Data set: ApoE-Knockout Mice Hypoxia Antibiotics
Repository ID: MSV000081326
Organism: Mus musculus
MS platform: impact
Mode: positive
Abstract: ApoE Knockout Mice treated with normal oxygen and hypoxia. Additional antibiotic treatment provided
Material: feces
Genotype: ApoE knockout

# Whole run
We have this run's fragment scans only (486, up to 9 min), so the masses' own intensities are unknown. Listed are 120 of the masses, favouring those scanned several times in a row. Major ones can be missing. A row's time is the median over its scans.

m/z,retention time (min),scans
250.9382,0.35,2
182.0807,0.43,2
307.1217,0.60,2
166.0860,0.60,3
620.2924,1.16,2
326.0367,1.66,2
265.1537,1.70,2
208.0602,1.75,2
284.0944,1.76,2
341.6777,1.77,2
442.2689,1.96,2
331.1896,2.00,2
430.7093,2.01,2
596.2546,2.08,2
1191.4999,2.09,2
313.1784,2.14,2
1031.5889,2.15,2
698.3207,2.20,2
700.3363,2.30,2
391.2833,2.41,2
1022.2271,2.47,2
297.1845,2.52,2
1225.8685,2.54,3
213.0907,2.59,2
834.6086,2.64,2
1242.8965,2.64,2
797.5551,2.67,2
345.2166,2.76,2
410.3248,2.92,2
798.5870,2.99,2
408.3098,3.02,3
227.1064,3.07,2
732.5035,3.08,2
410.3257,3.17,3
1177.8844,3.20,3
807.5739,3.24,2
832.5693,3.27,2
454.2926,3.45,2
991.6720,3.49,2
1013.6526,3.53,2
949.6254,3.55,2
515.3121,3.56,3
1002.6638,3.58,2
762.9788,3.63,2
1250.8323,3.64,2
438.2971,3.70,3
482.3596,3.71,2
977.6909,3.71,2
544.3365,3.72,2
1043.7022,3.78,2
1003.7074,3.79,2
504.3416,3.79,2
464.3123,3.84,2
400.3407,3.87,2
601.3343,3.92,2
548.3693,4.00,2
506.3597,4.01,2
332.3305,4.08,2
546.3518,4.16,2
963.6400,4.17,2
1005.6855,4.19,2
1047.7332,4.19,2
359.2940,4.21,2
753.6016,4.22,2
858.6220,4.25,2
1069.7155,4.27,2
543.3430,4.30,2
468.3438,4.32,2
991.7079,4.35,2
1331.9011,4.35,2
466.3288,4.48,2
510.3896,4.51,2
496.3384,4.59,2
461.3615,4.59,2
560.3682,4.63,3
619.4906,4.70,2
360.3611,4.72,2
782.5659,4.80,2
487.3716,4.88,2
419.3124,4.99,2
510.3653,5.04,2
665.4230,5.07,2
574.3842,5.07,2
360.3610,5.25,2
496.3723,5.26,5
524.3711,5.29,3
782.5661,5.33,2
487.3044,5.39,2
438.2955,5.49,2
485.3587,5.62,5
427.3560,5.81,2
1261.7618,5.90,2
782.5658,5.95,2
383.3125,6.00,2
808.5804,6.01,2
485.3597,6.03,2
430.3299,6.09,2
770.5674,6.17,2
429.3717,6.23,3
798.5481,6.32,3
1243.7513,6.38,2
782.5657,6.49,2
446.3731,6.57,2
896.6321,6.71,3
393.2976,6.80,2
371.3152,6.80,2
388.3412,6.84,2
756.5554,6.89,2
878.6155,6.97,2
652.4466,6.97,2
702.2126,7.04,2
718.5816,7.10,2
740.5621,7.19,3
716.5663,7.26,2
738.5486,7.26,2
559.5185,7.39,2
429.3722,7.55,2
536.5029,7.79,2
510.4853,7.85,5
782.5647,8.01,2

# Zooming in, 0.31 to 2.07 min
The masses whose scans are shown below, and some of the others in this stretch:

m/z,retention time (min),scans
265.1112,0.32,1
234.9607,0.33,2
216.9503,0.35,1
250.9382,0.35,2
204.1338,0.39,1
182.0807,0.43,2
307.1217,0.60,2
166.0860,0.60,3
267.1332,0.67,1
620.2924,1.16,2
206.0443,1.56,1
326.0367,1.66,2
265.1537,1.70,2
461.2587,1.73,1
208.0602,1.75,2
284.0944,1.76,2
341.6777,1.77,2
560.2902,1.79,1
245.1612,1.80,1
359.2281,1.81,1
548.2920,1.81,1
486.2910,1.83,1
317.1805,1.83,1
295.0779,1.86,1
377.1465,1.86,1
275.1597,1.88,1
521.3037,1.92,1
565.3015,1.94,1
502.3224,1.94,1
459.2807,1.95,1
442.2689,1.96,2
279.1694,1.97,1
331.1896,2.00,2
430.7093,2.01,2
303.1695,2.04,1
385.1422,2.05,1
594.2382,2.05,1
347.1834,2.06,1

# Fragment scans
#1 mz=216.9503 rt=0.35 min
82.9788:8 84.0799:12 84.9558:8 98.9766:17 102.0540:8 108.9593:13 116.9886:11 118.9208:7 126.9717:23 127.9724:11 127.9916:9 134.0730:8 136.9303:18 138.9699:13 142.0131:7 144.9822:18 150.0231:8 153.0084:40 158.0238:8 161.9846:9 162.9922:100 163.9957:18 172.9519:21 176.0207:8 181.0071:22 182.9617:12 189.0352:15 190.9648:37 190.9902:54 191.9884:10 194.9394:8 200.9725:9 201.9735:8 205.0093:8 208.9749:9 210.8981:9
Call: Neutral losses: H2S to 182.9617.

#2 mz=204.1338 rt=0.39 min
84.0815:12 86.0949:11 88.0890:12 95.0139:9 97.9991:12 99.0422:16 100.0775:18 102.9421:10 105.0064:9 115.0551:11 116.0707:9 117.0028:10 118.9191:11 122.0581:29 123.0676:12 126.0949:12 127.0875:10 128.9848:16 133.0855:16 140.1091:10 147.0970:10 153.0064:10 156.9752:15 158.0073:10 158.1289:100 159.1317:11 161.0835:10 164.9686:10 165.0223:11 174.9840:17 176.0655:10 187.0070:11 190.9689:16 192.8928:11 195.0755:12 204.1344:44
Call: Tentative composition C8H18N3O3+. This spectrum alone may not be enough to confirm it. Much of the strong signal is not assigned to this ion.

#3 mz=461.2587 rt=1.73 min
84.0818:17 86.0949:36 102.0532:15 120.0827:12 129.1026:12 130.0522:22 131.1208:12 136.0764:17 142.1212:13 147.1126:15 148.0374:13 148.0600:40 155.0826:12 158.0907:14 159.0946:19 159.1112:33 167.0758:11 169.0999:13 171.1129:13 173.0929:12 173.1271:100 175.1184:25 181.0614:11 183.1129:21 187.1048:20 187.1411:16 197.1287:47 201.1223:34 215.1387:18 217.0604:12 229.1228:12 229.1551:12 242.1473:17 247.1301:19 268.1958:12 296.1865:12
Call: By mass alone: 169.0999 C13H13+, 148.0600 C5H10NO4+, 147.1126 C6H15N2O2+.

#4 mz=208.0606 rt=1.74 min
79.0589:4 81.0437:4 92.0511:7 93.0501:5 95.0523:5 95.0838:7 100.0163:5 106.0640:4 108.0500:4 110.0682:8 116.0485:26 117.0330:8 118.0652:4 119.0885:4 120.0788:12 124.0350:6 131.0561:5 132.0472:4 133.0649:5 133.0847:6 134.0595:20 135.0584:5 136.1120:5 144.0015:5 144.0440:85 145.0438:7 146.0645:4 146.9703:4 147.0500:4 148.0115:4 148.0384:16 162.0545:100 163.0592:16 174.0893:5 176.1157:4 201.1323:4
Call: Ion formula C10H10NO4+; adduct and structure open. A better scan would help confirm this. (p = 0.97).
Peak formulas, by exact mass: 162.0545: C9H8NO2+ loss of CH2O2; 148.0384: C8H6NO2+ loss of C2H4O2; 144.0440: C9H6NO+ loss of CH2O2 + H2O; 134.0595: C8H8NO+ loss of C2H2O3; 133.0649: C9H9O+ loss of CHNO3; 118.0652: C8H8N+ loss of C2H2O4; 117.0330: C8H5O+ loss of C2H5NO3; 116.0485: C8H6N+ loss of C2H4O4; 106.0640: C7H8N+

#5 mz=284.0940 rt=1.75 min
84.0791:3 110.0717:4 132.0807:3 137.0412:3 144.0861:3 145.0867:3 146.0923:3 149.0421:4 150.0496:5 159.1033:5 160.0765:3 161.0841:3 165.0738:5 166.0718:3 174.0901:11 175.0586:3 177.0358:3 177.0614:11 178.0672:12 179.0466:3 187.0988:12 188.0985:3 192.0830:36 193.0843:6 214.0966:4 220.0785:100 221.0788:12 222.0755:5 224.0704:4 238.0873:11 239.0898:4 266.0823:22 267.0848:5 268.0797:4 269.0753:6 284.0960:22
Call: Ion C13H18NO4S+, likely [M+H]+ of C13H17NO4S; structure open. (p = 0.90).
Peak formulas, by exact mass: 284.0960: C13H18NO4S+ (precursor); 266.0823: C13H16NO3S+ loss of H2O; 222.0755: C11H12NO4+ loss of C2H6S; 221.0788: C12H13O4+ loss of CH5NS; 220.0785: C12H14NOS+ loss of CH2O2 + H2O; 192.0830: C11H14NS+ loss of C2H4O4; 187.0988: C12H13NO+•; 178.0672: C10H12NS+; 174.0901: C11H12NO+; 149.0421: C9H9S+

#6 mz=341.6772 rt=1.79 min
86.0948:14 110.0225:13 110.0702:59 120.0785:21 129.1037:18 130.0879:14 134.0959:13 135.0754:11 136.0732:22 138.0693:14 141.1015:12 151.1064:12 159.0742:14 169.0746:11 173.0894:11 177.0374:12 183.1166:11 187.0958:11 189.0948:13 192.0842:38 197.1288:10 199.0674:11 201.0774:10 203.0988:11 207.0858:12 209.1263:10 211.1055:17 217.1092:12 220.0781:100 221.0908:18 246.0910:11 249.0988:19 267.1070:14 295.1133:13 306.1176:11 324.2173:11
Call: By mass alone: 141.1015 C7H13N2O+, 134.0959 C9H12N+, 110.0702 C5H8N3+.

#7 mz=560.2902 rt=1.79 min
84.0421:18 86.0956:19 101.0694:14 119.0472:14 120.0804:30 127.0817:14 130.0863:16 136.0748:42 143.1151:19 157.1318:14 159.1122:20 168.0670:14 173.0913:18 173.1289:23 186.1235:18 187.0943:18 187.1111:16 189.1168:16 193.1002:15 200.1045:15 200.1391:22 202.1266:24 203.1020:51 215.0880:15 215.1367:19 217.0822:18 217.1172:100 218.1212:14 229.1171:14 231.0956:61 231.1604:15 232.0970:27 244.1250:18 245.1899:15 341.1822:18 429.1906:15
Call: Ion C24H42N5O10+, likely [M+H]+ of C24H41N5O10; structure open. (p = 0.88). Class: Polypeptides. A better scan would help confirm this.
Peak formulas, by exact mass: 341.1822: C17H27NO6+•; 231.1604: C15H21NO+•; 231.0956: C9H15N2O5+; 229.1171: C10H17N2O4+; 217.1172: C9H17N2O4+; 203.1020: C8H15N2O4+; 200.1391: C9H18N3O2+; 200.1045: C11H12N4+•; 193.1002: C15H13+; 187.1111: C13H15O+; 186.1235: C8H16N3O2+; 173.0913: C7H13N2O3+; 168.0670: C11H8N2+•; 159.1122: C7H15N2O2+; 136.0748: C8H10NO+; 130.0863: C6H12NO2+; 120.0804: C8H10N+; 119.0472: C6H5N3+•; 86.0956: C5H12N+
Candidates for C24H41N5O10 [M+H]+, with the chance of each: CCC(C)C(NC(=O)C(CCC(=O)O)NC(=O)C(N)C(C)O)C(=O)N1CCCC1C(=O)NC(C(=O)O)C(C)O (in silico), p=10%; CC(C)CC(NC(=O)C(CCC(=O)O)NC(=O)C(N)C(C)O)C(=O)N1CCCC1C(=O)NC(C(=O)O)C(C)O (in silico), p=6%; something else, p=84%

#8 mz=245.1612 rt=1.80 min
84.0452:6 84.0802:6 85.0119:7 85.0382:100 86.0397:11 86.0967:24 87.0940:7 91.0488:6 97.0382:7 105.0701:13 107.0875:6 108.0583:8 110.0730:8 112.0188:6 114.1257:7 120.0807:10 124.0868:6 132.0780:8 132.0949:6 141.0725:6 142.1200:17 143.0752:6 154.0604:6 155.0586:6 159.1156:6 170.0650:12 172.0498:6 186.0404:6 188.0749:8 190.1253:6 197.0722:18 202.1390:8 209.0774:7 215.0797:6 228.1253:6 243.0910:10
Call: By mass alone: 124.0868 C6H10N3+, 120.0807 C8H10N+, 84.0802 C5H10N+.

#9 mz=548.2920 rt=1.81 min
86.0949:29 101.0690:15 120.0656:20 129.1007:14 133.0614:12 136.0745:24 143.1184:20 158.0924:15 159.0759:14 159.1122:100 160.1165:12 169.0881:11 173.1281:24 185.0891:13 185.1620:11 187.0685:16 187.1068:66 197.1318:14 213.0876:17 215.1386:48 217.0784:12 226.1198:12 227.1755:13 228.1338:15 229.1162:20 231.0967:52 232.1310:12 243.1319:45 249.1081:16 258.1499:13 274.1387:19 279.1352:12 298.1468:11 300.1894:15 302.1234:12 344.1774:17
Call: Ion C23H42N5O10+, likely [M+H]+ of C23H41N5O10; structure open. A better scan would help confirm this. (p = 0.86).
Peak formulas, by exact mass: 300.1894: C14H26N3O4+; 279.1352: C17H17N3O+•; 274.1387: C11H20N3O5+; 243.1319: C11H19N2O4+; 232.1310: C12H16N4O+•; 231.0967: C9H15N2O5+; 228.1338: C10H18N3O3+; 215.1386: C10H19N2O3+; 197.1318: C15H17+; 187.1068: C8H15N2O3+; 187.0685: C5H9N5O3+•; 185.0891: C6H11N5O2+•; 173.1281: C8H17N2O2+; 169.0881: C12H11N+•; 159.1122: C7H15N2O2+; 159.0759: C6H11N2O3+; 158.0924: C6H12N3O2+; 136.0745: C8H10NO+; 129.1007: C6H13N2O+; 120.0656: C4H10NO3+
Candidates for C23H41N5O10 [M+H]+, with the chance of each: CC(C)CC(NC(=O)C(NC(=O)C(N)CO)C(C)C)C(=O)NC(CCC(=O)O)C(=O)NC(C(=O)O)C(C)O (in silico), p=11%; something else, p=89%

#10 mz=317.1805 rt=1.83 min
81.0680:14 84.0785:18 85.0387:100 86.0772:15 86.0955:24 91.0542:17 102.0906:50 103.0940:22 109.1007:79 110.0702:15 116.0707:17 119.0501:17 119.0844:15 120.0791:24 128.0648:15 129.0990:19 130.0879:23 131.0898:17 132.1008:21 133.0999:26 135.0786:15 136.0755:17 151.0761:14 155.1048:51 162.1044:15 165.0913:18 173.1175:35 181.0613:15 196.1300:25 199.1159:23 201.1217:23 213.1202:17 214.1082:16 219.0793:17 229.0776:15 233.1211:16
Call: By mass alone: 136.0755 C8H10NO+, 132.1008 C6H14NO2+, 110.0702 C5H8N3+, 109.1007 C8H13+, 102.0906 C5H12NO+, 91.0542 C7H7+, 86.0955 C5H12N+, 85.0387 C3H5N2O+.

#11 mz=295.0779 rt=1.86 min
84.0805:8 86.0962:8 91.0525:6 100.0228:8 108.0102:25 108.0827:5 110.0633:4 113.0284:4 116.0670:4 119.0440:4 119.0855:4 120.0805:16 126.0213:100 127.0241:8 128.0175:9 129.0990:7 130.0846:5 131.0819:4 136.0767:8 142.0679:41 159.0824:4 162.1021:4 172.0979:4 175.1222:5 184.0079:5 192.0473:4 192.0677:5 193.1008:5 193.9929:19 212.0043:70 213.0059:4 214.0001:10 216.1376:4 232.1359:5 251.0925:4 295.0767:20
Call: Tentative composition C10H19N2O4S2+. (p = 0.74).
Peak formulas, by exact mass: 295.0767: C10H19N2O4S2+ (precursor); 212.0043: C5H10NO4S2+ loss of C5H9N; 193.9929: C5H8NO3S2+; 192.0677: C7H14NO3S+; 192.0473: C10H10NOS+; 184.0079: C4H10NO3S2+; 159.0824: C8H15OS+; 142.0679: C7H12NS+; 126.0213: C2H8NO3S+; 120.0805: C8H10N+; 119.0440: C3H7N2O3+; 108.0102: C2H6NO2S+; 86.0962: C5H12N+; 84.0805: C5H10N+
Candidates for C10H18N2O4S2 [M+H]+, with the chance of each: CCC(C)C1=NC(C(=O)NCCS(=O)(=O)O)CS1, p=50%; something else, p=50%

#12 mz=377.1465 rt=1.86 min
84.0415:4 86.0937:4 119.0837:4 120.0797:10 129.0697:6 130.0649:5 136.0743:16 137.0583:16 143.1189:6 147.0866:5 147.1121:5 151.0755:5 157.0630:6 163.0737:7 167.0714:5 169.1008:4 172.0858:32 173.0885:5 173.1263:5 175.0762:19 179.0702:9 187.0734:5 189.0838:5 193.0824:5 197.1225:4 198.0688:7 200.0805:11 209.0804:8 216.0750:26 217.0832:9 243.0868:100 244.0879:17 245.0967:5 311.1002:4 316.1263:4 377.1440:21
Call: [M+H]+ of C17H20N4O6; best candidate, uncertain: Riboflavin, Cc1cc2nc3c(=O)[nH]c(=O)nc-3n(CC(O)C(O)C(O)CO)c2cc1C. (p = 0.66). Class: Pteridines and derivatives. A better scan would help confirm this.
Peak formulas, by exact mass: 377.1440: C17H21N4O6+ (precursor); 243.0868: C12H11N4O2+; 216.0750: C11H10N3O2+; 200.0805: C11H10N3O+; 179.0702: C10H11O3+; 172.0858: C10H10N3+; 169.1008: C13H13+; 163.0737: C10H11O2+; 151.0755: C9H11O2+; 147.1121: C6H15N2O2+; 147.0866: C4H11N4O2+; 137.0583: C8H9O2+; 136.0743: C8H10NO+; 130.0649: C9H8N+; 129.0697: C10H9+; 120.0797: C8H10N+
Candidates for C17H20N4O6 [M+H]+, with the chance of each: Riboflavin, Cc1cc2nc3c(=O)[nH]c(=O)nc-3n(CC(O)C(O)C(O)CO)c2cc1C, p=66%; Cc1cc2nc(-c3nnco3)c(=O)n(CC(O)C(O)C(O)CO)c2cc1C, p=5%; Cc1cc2nc3[nH]c(=O)n(CC(O)C(O)C(O)CO)c(=O)c3nc2cc1C, p=4%; Cc1cccc2c1nc1c(=O)n(C)c(=O)nc-1n2CC(O)C(O)C(O)CO, p=3%; something else, p=22%

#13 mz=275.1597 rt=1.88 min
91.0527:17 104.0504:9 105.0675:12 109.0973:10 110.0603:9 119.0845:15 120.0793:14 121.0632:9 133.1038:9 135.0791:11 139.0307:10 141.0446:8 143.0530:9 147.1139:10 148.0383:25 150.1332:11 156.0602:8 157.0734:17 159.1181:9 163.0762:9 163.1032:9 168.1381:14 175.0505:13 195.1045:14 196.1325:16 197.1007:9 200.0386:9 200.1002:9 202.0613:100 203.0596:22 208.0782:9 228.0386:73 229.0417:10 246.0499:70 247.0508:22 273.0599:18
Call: By mass alone: 168.1381 C10H18NO+, 119.0845 C9H11+.

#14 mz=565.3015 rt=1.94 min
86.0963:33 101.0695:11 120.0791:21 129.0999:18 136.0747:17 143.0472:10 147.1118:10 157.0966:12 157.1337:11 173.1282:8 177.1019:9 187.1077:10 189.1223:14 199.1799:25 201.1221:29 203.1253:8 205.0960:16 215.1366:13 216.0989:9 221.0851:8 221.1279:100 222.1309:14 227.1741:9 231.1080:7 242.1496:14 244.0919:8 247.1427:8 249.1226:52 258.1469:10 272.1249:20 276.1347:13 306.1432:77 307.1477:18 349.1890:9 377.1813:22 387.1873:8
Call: By mass alone: 173.1282 C8H17N2O2+, 157.0966 C7H13N2O2+, 147.1118 C6H15N2O2+, 136.0747 C8H10NO+, 86.0963 C5H12N+.

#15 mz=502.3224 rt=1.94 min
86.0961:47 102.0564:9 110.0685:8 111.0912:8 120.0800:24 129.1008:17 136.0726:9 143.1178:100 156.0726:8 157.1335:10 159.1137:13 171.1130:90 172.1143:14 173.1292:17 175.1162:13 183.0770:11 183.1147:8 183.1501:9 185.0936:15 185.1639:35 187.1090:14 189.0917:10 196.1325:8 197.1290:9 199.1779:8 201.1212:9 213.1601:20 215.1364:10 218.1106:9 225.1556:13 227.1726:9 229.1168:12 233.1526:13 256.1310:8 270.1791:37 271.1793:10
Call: Ion C23H44N5O7+, likely [M+H]+ of C23H43N5O7; structure open. (p = 0.71).
Peak formulas, by exact mass: 271.1793: C17H23N2O+; 270.1791: C13H24N3O3+; 233.1526: C15H21O2+; 229.1168: C10H17N2O4+; 225.1556: C7H21N4O4+; 196.1325: C11H18NO2+; 187.1090: C11H13N3+•; 185.1639: C10H21N2O+; 185.0936: C11H11N3+•; 157.1335: C8H17N2O+; 143.1178: C7H15N2O+; 129.1008: C6H13N2O+; 120.0800: C8H10N+; 111.0912: C6H11N2+; 86.0961: C5H12N+

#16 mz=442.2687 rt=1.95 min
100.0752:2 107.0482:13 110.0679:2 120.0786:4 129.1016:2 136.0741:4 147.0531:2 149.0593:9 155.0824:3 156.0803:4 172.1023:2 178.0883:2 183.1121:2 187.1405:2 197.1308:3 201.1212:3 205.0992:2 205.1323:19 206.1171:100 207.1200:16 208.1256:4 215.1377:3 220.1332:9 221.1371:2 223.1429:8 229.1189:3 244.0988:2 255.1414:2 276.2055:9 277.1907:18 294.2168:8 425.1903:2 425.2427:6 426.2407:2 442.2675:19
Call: Ion C25H36N3O4+, likely [M+H]+ of C25H35N3O4; structure open. (p = 0.84). Class: Phenols.
Peak formulas, by exact mass: 442.2675: C25H36N3O4+ (precursor); 425.2427: C25H33N2O4+ loss of NH3; 294.2168: C16H28N3O2+; 277.1907: C16H25N2O2+; 276.2055: C16H26N3O+; 223.1429: C12H19N2O2+; 206.1171: C12H16NO2+; 205.1323: C12H17N2O+; 149.0593: C9H9O2+; 107.0482: C7H7O+
Candidates for C25H35N3O4 [M+H]+, with the chance of each: NCCCCN(CCCNC(=O)CCc1ccc(O)cc1)C(=O)CCc1ccc(O)cc1 (in silico), p=11%; O=C(CCc1ccc(O)cc1)NCCCCNCCCNC(=O)CCc1ccc(O)cc1 (in silico), p=5%; something else, p=84%

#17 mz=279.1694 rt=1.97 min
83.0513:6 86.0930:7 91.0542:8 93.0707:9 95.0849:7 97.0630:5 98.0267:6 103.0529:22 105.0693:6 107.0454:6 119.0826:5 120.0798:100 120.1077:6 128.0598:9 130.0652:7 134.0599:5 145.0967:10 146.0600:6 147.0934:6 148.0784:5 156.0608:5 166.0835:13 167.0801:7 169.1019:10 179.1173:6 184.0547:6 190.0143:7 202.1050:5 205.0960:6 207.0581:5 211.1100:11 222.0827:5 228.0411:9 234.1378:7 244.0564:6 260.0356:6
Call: Ion C15H23N2O3+, likely [M+H]+ of C15H22N2O3; structure open. (p = 0.78). Class: Carboxylic acids and derivatives.
Peak formulas, by exact mass: 205.0960: C11H13N2O2+ loss of C4H10O; 179.1173: C10H15N2O+; 167.0801: C8H11N2O2+; 146.0600: C9H8NO+; 145.0967: C6H13N2O2+; 134.0599: C8H8NO+; 130.0652: C9H8N+; 120.0798: C8H10N+; 107.0454: C2H7N2O3+; 105.0693: C8H9+; 103.0529: C8H7+; 95.0849: C7H11+; 91.0542: C7H7+

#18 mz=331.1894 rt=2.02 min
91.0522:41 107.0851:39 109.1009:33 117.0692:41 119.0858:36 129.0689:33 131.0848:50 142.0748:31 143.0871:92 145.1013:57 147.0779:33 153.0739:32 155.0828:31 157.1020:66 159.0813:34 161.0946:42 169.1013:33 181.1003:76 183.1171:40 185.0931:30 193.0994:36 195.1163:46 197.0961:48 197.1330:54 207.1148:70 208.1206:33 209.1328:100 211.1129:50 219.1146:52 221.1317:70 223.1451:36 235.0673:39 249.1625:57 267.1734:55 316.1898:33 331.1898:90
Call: Ion C20H27O4+, likely [M+H]+ of C20H26O4; structure open.

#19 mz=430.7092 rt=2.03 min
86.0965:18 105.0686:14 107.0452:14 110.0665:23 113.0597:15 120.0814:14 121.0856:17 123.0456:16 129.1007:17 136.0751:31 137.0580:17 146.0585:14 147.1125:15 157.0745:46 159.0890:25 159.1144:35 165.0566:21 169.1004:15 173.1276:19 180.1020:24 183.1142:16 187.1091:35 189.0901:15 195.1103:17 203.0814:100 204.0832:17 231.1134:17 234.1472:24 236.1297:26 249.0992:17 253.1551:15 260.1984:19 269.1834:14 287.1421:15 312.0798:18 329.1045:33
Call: By mass alone: 173.1276 C8H17N2O2+, 169.1004 C13H13+, 147.1125 C6H15N2O2+, 136.0751 C8H10NO+, 121.0856 C5H13O3+, 113.0597 C6H9O2+, 86.0965 C5H12N+.

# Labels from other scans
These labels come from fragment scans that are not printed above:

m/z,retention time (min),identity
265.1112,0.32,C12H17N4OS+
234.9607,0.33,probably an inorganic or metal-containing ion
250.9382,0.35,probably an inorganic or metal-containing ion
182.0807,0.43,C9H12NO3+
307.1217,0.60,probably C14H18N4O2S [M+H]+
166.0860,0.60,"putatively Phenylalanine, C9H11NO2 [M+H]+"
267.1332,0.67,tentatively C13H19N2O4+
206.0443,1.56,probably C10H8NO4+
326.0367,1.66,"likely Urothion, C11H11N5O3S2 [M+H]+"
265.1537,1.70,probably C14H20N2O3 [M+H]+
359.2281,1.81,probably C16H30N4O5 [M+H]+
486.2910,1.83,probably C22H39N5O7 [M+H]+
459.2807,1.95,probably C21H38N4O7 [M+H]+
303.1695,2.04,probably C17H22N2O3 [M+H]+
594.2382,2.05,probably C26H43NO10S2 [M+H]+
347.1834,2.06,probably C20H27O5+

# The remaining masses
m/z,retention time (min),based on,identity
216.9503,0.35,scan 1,unlabelled
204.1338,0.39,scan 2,tentatively C8H18N3O3+ (the spectrum may be mixed)
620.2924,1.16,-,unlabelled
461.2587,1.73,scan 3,unlabelled
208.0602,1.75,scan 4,probably C10H10NO4+
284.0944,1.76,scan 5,probably C13H17NO4S [M+H]+
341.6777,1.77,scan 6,unlabelled
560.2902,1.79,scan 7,probably C24H41N5O10 [M+H]+
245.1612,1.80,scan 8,unlabelled
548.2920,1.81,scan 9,probably C23H41N5O10 [M+H]+
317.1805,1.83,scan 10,unlabelled
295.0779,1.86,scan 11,tentatively C10H19N2O4S2+
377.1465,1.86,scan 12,"tentatively Riboflavin, C17H20N4O6 [M+H]+"
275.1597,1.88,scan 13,unlabelled
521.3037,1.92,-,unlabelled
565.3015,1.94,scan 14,unlabelled
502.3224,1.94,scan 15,probably C23H43N5O7 [M+H]+
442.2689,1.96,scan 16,probably C25H35N3O4 [M+H]+
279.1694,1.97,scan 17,probably C15H22N2O3 [M+H]+
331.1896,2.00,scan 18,probably C20H26O4 [M+H]+
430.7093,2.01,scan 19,unlabelled
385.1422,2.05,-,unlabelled